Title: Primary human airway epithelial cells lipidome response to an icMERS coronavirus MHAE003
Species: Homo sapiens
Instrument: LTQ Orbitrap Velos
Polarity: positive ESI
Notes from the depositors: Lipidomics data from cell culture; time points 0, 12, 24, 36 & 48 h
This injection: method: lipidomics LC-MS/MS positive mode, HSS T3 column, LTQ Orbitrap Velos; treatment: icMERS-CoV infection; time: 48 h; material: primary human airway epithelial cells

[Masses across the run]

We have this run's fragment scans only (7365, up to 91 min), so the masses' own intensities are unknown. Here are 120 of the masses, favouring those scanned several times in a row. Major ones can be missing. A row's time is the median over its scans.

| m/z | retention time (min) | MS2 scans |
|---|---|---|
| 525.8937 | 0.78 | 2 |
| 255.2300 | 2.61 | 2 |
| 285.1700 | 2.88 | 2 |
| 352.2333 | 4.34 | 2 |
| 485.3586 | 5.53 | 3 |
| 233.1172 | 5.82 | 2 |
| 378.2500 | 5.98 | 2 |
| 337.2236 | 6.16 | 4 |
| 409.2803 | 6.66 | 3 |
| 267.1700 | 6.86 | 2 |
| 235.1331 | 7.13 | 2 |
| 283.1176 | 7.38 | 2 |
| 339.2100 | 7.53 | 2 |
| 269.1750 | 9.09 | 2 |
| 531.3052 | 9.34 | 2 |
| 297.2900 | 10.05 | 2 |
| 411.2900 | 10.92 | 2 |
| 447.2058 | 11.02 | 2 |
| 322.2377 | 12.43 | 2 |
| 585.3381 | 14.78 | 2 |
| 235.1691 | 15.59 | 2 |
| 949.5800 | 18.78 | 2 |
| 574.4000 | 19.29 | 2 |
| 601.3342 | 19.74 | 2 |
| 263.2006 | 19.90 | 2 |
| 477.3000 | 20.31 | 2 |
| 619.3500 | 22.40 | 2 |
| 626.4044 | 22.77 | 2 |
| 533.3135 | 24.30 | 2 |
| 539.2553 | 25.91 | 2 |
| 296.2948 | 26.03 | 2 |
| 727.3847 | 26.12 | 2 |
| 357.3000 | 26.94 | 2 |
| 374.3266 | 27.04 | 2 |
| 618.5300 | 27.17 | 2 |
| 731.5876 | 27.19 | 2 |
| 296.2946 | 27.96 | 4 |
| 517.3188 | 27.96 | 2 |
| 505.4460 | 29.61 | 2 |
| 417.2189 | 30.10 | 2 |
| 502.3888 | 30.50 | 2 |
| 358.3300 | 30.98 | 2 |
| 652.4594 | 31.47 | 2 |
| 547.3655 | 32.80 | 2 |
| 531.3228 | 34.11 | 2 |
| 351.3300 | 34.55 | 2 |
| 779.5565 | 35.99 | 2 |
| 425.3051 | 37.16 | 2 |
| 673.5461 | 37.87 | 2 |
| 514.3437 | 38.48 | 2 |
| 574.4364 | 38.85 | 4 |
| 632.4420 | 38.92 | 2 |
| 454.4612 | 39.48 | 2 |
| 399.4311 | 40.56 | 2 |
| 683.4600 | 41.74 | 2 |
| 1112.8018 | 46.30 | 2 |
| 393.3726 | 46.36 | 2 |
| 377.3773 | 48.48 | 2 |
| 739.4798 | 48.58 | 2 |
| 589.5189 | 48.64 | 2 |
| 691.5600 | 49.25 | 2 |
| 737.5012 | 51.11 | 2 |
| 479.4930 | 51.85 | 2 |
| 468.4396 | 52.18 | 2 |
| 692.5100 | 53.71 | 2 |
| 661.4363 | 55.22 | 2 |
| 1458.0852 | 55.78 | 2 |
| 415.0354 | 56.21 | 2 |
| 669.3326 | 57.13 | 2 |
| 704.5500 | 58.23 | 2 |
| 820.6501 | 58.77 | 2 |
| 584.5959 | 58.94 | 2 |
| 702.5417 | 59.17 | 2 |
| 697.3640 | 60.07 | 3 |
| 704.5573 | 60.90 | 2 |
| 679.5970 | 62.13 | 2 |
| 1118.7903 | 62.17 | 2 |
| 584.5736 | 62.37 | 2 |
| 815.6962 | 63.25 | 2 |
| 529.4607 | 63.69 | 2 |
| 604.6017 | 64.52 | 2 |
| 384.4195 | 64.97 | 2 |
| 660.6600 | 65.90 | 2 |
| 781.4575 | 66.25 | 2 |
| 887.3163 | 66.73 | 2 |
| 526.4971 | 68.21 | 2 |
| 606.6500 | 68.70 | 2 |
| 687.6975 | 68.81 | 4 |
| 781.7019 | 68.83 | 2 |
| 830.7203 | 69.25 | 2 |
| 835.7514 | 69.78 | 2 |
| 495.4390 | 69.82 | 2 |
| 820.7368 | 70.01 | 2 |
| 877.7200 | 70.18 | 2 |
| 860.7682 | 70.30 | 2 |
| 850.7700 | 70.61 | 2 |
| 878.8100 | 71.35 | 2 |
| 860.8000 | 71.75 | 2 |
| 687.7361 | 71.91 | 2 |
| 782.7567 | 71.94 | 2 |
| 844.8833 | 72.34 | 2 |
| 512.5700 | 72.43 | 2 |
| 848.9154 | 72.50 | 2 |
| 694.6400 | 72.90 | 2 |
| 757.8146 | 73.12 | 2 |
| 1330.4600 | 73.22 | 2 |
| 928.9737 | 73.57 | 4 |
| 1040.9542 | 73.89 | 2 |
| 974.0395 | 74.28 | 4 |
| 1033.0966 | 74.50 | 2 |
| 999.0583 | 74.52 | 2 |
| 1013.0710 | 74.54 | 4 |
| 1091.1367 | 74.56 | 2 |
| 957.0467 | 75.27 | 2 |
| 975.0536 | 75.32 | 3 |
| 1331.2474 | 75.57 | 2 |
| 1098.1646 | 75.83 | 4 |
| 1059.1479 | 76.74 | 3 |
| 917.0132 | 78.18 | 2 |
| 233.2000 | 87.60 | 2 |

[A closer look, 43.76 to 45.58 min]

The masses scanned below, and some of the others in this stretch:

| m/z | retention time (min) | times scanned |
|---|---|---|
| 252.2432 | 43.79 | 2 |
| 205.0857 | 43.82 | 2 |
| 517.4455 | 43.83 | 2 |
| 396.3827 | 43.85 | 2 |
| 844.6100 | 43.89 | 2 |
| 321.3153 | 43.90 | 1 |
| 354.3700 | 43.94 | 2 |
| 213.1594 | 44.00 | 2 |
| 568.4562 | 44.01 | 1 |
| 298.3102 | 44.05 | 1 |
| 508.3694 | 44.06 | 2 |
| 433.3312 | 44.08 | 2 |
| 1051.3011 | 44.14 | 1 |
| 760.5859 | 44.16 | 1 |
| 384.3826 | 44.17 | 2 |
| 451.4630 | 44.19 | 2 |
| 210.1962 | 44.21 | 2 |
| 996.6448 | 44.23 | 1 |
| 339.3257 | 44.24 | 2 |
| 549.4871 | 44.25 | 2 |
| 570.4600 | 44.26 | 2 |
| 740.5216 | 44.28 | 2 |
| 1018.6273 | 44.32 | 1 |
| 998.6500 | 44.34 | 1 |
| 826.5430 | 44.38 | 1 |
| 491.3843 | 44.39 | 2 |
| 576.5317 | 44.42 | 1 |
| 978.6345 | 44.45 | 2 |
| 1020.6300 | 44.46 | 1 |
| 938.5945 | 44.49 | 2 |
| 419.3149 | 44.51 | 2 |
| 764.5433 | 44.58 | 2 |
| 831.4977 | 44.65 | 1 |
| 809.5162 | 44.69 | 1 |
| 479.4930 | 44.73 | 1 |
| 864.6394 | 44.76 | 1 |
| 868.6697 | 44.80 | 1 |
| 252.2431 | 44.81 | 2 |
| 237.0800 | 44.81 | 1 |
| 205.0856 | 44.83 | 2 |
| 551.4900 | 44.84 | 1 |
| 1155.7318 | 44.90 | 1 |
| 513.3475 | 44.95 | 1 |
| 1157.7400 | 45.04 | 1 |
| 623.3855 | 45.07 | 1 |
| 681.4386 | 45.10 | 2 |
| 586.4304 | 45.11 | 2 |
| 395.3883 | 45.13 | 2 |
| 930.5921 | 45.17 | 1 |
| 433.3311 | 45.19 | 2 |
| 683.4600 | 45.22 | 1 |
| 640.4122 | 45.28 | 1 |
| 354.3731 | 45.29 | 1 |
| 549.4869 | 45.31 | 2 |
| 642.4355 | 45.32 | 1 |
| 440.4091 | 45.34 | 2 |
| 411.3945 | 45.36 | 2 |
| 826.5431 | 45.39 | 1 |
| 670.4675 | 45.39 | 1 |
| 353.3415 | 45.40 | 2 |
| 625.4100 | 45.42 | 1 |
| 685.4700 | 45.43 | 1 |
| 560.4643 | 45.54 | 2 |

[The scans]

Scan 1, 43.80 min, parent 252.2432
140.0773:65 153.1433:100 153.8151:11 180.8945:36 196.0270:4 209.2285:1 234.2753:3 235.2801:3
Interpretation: Ion formula C15H30N3+; adduct and structure open. A better scan would help confirm this. Much of the strong signal is not assigned to this ion.

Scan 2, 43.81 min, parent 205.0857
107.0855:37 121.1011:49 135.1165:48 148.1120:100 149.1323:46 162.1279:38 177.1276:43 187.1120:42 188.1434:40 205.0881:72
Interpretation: Tentative composition C12H13O3+. A better scan would help confirm this.

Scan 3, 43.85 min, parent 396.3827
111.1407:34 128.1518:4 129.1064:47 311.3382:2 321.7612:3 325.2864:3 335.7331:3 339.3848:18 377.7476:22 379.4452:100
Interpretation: Tentative composition C25H50NO2+. A better scan would help confirm this. Much of the strong signal is not assigned to this ion.

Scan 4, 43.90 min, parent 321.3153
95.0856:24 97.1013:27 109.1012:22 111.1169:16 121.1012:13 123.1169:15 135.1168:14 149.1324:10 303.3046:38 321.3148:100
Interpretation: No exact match. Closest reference: Lactobacillic acid, CCCCCCC1CC1CCCCCCCCCC(=O)O ([M+H-H2O]+ 279.2682), shifted by +42.0470 (+C3H6). Ion formula C22H41O+.
Peaks: 321.3148 = C22H41O+ (precursor); 303.3046 = C22H39+ (loss of H2O); 149.1324 = C11H17+; 135.1168 = C10H15+; 123.1169 = C9H15+; 121.1012 = C9H13+; 111.1169 = C8H15+; 109.1012 = C8H13+; 97.1013 = C7H13+; 95.0856 = C7H11+

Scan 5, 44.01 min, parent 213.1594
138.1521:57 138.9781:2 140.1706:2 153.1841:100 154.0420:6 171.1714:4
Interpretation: Ion C11H21N2O2+, likely [M+H]+ of C11H20N2O2; structure open. Much of the strong signal is not assigned to this ion.

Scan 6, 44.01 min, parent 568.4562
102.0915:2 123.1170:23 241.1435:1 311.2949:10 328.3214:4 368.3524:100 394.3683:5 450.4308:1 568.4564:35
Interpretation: Ion C33H62NO6+, likely [M+H]+ of C33H61NO6; structure open.
Possible structures for C33H61NO6 [M+H]+ (probability): CCCCCCCCCCCCCCCCCC(=O)OCCN1C(C)(C)CC(OC(=O)CCC(=O)O)CC1(C)C (in silico) 21%; not listed 79%
Peaks: 568.4564 = C33H62NO6+ (precursor); 394.3683 = C25H48NO2+; 368.3524 = C23H46NO2+; 328.3214 = C20H42NO2+; 311.2949 = C20H39O2+; 123.1170 = C9H15+

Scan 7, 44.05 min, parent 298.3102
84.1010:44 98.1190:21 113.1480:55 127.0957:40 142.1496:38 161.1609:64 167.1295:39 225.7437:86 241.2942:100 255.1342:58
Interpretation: Ion formula C19H40NO+; adduct and structure open. Much of the strong signal is not assigned to this ion.

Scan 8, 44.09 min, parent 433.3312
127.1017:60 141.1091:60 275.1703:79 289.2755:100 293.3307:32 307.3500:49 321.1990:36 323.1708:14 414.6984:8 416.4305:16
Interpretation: Tentative composition C27H45O4+. A better scan would help confirm this. Much of the strong signal is not assigned to this ion.

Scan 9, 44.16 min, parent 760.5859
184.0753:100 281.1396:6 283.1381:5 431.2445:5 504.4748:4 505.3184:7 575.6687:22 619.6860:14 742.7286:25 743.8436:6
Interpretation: Probably PC 34:1, C42H82NO8P, as [M+H]+.
Peaks: 504.4748 = C33H62NO2+; 281.1396 = C15H21O5+; 184.0753 = C12H10NO+

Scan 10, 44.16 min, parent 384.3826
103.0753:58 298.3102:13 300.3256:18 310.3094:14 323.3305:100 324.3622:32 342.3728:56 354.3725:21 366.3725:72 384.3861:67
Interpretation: Tentative composition C24H50NO2+.
Peaks: 384.3861 = C24H50NO2+ (precursor); 366.3725 = C24H48NO+ (loss of H2O); 354.3725 = C23H48NO+ (loss of CH2O); 342.3728 = C22H48NO+ (loss of C2H2O); 324.3622 = C22H46N+ (loss of C2H4O2); 323.3305 = C22H43O+ (loss of C2H7NO); 310.3094 = C20H40NO+ (loss of C4H10O); 300.3256 = C19H42NO+ (loss of C5H8O); 298.3102 = C19H40NO+ (loss of C5H10O); 103.0753 = C5H11O2+

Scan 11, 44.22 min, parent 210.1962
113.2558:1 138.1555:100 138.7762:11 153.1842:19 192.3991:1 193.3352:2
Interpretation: Ion formula C12H24N3+; adduct and structure open. A better scan would help confirm this. Much of the strong signal is not assigned to this ion.

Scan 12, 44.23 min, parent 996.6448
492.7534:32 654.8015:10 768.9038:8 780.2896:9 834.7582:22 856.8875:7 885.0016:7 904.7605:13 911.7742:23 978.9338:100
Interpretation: Tentative composition C50H94NO18+. Another ion of the same compound would help confirm this. Much of the strong signal is not assigned to this ion.

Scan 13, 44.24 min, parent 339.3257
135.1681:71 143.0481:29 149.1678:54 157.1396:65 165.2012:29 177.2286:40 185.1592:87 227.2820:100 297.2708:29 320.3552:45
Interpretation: Tentative composition C22H43O2+. Much of the strong signal is not assigned to this ion.

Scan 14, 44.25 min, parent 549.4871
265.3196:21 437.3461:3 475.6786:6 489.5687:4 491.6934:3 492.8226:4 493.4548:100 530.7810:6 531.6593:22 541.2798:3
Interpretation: Tentative composition C35H65O4+. A better scan would help confirm this. Much of the strong signal is not assigned to this ion.

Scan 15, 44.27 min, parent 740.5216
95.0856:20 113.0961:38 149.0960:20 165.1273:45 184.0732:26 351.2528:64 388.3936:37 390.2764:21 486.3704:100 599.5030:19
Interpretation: Ion formula C41H75NO8P+; adduct and structure open. Likely class: Glycerophospholipids.
Peaks: 599.5030 = C39H67O4+; 486.3704 = C27H53NO4P+; 388.3936 = C27H50N+; 351.2528 = C21H35O4+; 184.0732 = C5H15NO4P+; 165.1273 = C11H17O+; 149.0960 = C10H13O+; 113.0961 = C7H13O+; 95.0856 = C7H11+

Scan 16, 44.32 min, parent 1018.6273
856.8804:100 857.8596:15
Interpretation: Tentative composition C50H93NNaO18+. A better scan would help confirm this.

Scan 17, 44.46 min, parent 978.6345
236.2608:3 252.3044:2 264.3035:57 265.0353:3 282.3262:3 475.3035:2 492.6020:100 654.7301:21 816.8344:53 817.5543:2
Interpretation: Ion formula C50H92NO17+; adduct and structure open. A better scan would help confirm this. Much of the strong signal is not assigned to this ion.

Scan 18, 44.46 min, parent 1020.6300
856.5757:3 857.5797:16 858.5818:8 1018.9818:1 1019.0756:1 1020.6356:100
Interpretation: Tentative composition C50H93NNaO18+. The selected precursor is its M+2 isotope peak.

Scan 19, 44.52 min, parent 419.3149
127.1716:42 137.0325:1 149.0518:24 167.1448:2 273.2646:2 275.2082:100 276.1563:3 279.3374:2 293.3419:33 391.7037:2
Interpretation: Ion formula C26H43O4+; adduct and structure open. A better scan would help confirm this. Much of the strong signal is not assigned to this ion.

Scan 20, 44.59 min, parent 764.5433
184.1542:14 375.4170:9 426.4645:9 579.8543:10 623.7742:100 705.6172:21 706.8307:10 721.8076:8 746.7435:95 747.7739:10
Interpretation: Tentative composition C40H79NO10P+. Much of the strong signal is not assigned to this ion.

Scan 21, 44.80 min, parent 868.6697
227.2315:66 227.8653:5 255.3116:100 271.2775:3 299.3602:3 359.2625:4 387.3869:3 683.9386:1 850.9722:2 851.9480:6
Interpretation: Tentative composition C46H94NO13+. A better scan would help confirm this. Much of the strong signal is not assigned to this ion.

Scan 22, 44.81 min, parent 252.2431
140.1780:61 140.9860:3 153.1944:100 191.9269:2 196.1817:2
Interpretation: Ion formula C15H30N3+; adduct and structure open. A better scan would help confirm this. Much of the strong signal is not assigned to this ion.

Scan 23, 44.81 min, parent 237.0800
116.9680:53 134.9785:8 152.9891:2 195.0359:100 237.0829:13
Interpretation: Reads as inorganic or metal-containing ion.

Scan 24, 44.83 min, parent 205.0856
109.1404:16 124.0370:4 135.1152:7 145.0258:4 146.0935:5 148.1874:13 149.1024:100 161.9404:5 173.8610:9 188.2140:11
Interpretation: Tentative composition C12H13O3+. A better scan would help confirm this. Much of the strong signal is not assigned to this ion.

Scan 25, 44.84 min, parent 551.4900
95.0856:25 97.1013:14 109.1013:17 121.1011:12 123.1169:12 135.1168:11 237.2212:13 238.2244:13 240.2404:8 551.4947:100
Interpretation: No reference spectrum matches. No formula scored well. Fragments with one fitting formula: 135.1168 C10H15+, 123.1169 C9H15+, 121.1011 C9H13+, 109.1013 C8H13+, 97.1013 C7H13+, 95.0856 C7H11+.

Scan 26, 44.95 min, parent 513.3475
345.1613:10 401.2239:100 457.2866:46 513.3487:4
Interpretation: Tentative composition C32H50O3P+.
Possible structures for C32H49O3P [M+H]+ (probability): CC(C)COp1oc2c(C(C)(C)C)cc(C(C)(C)C)cc2c2cc(C(C)(C)C)cc(C(C)(C)C)c2o1 12%; CCCCOp1oc2c(C(C)(C)C)cc(C(C)(C)C)cc2c2cc(C(C)(C)C)cc(C(C)(C)C)c2o1 (in silico) 8%; CC(C)COp1oc2c(CC(C)C)cc(CC(C)C)cc2c2cc(CC(C)C)cc(CC(C)C)c2o1 4%; not listed 76%
Peaks: 513.3487 = C32H50O3P+ (precursor); 457.2866 = C28H42O3P+ (loss of C4H8); 401.2239 = C24H34O3P+; 345.1613 = C20H26O3P+

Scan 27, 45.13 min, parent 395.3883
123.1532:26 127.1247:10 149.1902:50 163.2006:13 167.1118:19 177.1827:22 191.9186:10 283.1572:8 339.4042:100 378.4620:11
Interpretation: Ion formula C26H51O2+; adduct and structure open. A better scan would help confirm this. Much of the strong signal is not assigned to this ion.

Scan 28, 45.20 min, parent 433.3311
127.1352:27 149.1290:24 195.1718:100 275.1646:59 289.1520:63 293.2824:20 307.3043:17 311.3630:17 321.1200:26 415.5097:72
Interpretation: Tentative composition C27H45O4+. Much of the strong signal is not assigned to this ion.

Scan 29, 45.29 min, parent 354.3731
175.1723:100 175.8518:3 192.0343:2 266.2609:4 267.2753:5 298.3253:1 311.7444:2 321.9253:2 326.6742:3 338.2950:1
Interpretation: Tentative composition C23H48NO+. A better scan would help confirm this. Much of the strong signal is not assigned to this ion.

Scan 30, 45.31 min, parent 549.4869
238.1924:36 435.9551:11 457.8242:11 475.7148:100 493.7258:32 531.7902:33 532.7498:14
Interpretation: Ion formula C35H65O4+; adduct and structure open. A better scan would help confirm this.

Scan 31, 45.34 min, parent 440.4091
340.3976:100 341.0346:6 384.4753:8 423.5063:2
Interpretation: Ion formula C27H54NO3+; adduct and structure open. A better scan would help confirm this. Much of the strong signal is not assigned to this ion.

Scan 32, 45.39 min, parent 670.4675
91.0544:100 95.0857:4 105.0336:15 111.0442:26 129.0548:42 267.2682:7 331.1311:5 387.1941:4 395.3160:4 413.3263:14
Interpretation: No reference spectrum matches. Formula candidates: C40H64NO7+ 0.32. Fragments with one fitting formula: 91.0544 C7H7+. Possible markers: 91.0544 (benzyl or tropylium).

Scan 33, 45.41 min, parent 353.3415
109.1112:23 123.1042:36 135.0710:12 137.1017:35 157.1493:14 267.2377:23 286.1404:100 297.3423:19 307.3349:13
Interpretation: Ion formula C23H45O2+; adduct and structure open. A better scan would help confirm this. Much of the strong signal is not assigned to this ion.

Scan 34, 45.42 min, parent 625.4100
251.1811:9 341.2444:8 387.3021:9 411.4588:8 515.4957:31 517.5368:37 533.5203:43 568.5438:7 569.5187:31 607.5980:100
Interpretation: Tentative composition C38H57O7+. Another ion of the same compound would help confirm this. Much of the strong signal is not assigned to this ion.

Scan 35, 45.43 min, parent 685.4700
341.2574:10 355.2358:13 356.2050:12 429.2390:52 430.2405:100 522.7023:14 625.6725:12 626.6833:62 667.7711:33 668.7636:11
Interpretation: Reads as siloxane background ion. A better scan would help confirm this.

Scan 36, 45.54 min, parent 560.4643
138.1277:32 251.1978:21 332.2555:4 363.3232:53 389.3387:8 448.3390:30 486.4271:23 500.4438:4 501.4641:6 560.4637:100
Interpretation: Tentative composition C33H63NNaO4+.
Possible structures for C33H63NO4 [M+Na]+ (probability): CCCCCCCCCCCCCCCCCCCCCC(=O)OC1CC(C)(C)N(OC(C)=O)C(C)(C)C1 (in silico) 14%; not listed 86%
Peaks: 560.4637 = C33H63NNaO4+ (precursor); 501.4641 = C32H62NaO2+ (loss of CHNO2); 500.4438 = C31H59NNaO2+ (loss of C2H4O2); 448.3390 = C25H47NNaO4+; 363.3232 = C22H44NaO2+; 332.2555 = C19H35NNaO2+; 251.1978 = C14H28NaO2+; 138.1277 = C9H16N+

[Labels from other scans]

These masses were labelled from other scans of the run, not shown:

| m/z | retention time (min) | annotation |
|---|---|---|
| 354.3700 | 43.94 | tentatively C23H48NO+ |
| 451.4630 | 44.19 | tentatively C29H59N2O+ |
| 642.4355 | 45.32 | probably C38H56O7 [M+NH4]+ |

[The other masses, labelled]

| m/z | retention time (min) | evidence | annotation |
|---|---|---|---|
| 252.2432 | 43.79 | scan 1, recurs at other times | probably C15H30N3+ (the spectrum may be mixed) (perhaps background, or a peak's tail) |
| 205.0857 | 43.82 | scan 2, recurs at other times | tentatively C12H13O3+ (perhaps background, or a peak's tail) |
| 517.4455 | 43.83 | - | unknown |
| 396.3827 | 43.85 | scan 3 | tentatively C25H50NO2+ (the spectrum may be mixed) |
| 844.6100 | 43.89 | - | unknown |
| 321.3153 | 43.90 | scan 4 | C22H41O+ |
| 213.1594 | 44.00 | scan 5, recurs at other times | probably C11H20N2O2 [M+H]+ (the spectrum may be mixed) (perhaps background, or a peak's tail) |
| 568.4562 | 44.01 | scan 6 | probably C33H61NO6 [M+H]+ |
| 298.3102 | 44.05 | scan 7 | probably C19H40NO+ (the spectrum may be mixed) |
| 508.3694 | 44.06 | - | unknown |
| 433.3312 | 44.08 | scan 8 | tentatively C27H45O4+ (the spectrum may be mixed) |
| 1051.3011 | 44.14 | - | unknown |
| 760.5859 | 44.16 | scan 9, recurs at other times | likely PC 34:1, C42H82NO8P [M+H]+ (perhaps background, or a peak's tail) |
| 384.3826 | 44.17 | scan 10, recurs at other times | tentatively C24H50NO2+ (perhaps background, or a peak's tail) |
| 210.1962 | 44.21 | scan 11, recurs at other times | probably C12H24N3+ (the spectrum may be mixed) (perhaps background, or a peak's tail) |
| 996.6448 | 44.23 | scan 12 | tentatively C50H94NO18+ (the spectrum may be mixed) |
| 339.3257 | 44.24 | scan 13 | tentatively C22H43O2+ (the spectrum may be mixed) |
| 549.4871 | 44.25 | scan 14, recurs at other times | tentatively C35H65O4+ (the spectrum may be mixed) (perhaps background, or a peak's tail) |
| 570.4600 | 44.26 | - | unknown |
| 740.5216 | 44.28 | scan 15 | C41H75NO8P+ |
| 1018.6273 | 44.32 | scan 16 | tentatively C50H93NNaO18+ |
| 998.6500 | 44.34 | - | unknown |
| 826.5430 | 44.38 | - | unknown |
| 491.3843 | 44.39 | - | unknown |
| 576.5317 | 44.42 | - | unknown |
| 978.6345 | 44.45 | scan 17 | probably C50H92NO17+ (the spectrum may be mixed) |
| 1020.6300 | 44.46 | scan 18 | perhaps an isotope peak of C50H93NNaO18+ |
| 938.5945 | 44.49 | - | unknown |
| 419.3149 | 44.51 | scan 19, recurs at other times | probably C26H43O4+ (the spectrum may be mixed) (perhaps background, or a peak's tail) |
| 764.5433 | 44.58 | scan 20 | tentatively C40H79NO10P+ (the spectrum may be mixed) |
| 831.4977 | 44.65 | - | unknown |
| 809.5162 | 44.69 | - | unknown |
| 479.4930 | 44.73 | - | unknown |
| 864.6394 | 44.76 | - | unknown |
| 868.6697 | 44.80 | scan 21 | tentatively C46H94NO13+ (the spectrum may be mixed) |
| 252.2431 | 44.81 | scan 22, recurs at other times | probably C15H30N3+ (the spectrum may be mixed) (perhaps background, or a peak's tail) |
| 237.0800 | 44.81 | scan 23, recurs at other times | probably an inorganic or metal-containing ion (perhaps background, or a peak's tail) |
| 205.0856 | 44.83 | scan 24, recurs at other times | tentatively C12H13O3+ (the spectrum may be mixed) (perhaps background, or a peak's tail) |
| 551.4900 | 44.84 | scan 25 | unknown |
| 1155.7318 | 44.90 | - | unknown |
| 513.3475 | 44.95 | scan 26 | tentatively C32H50O3P+ |
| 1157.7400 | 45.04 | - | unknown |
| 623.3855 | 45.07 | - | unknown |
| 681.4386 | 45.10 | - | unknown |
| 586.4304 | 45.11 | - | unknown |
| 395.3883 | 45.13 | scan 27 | probably C26H51O2+ (the spectrum may be mixed) |
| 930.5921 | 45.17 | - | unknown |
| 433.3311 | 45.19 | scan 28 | tentatively C27H45O4+ (the spectrum may be mixed) |
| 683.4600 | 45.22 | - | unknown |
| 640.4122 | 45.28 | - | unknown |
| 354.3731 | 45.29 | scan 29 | tentatively C23H48NO+ (the spectrum may be mixed) |
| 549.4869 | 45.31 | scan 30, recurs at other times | probably C35H65O4+ (perhaps background, or a peak's tail) |
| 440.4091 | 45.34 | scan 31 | probably C27H54NO3+ (the spectrum may be mixed) |
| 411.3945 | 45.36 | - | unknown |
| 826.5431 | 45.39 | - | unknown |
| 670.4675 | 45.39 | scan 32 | unknown |
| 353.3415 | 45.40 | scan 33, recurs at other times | probably C23H45O2+ (the spectrum may be mixed) (perhaps background, or a peak's tail) |
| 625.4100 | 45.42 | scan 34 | tentatively C38H57O7+ (the spectrum may be mixed) |
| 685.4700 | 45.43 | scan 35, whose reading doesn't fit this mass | unknown |
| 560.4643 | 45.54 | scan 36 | tentatively C33H63NNaO4+ |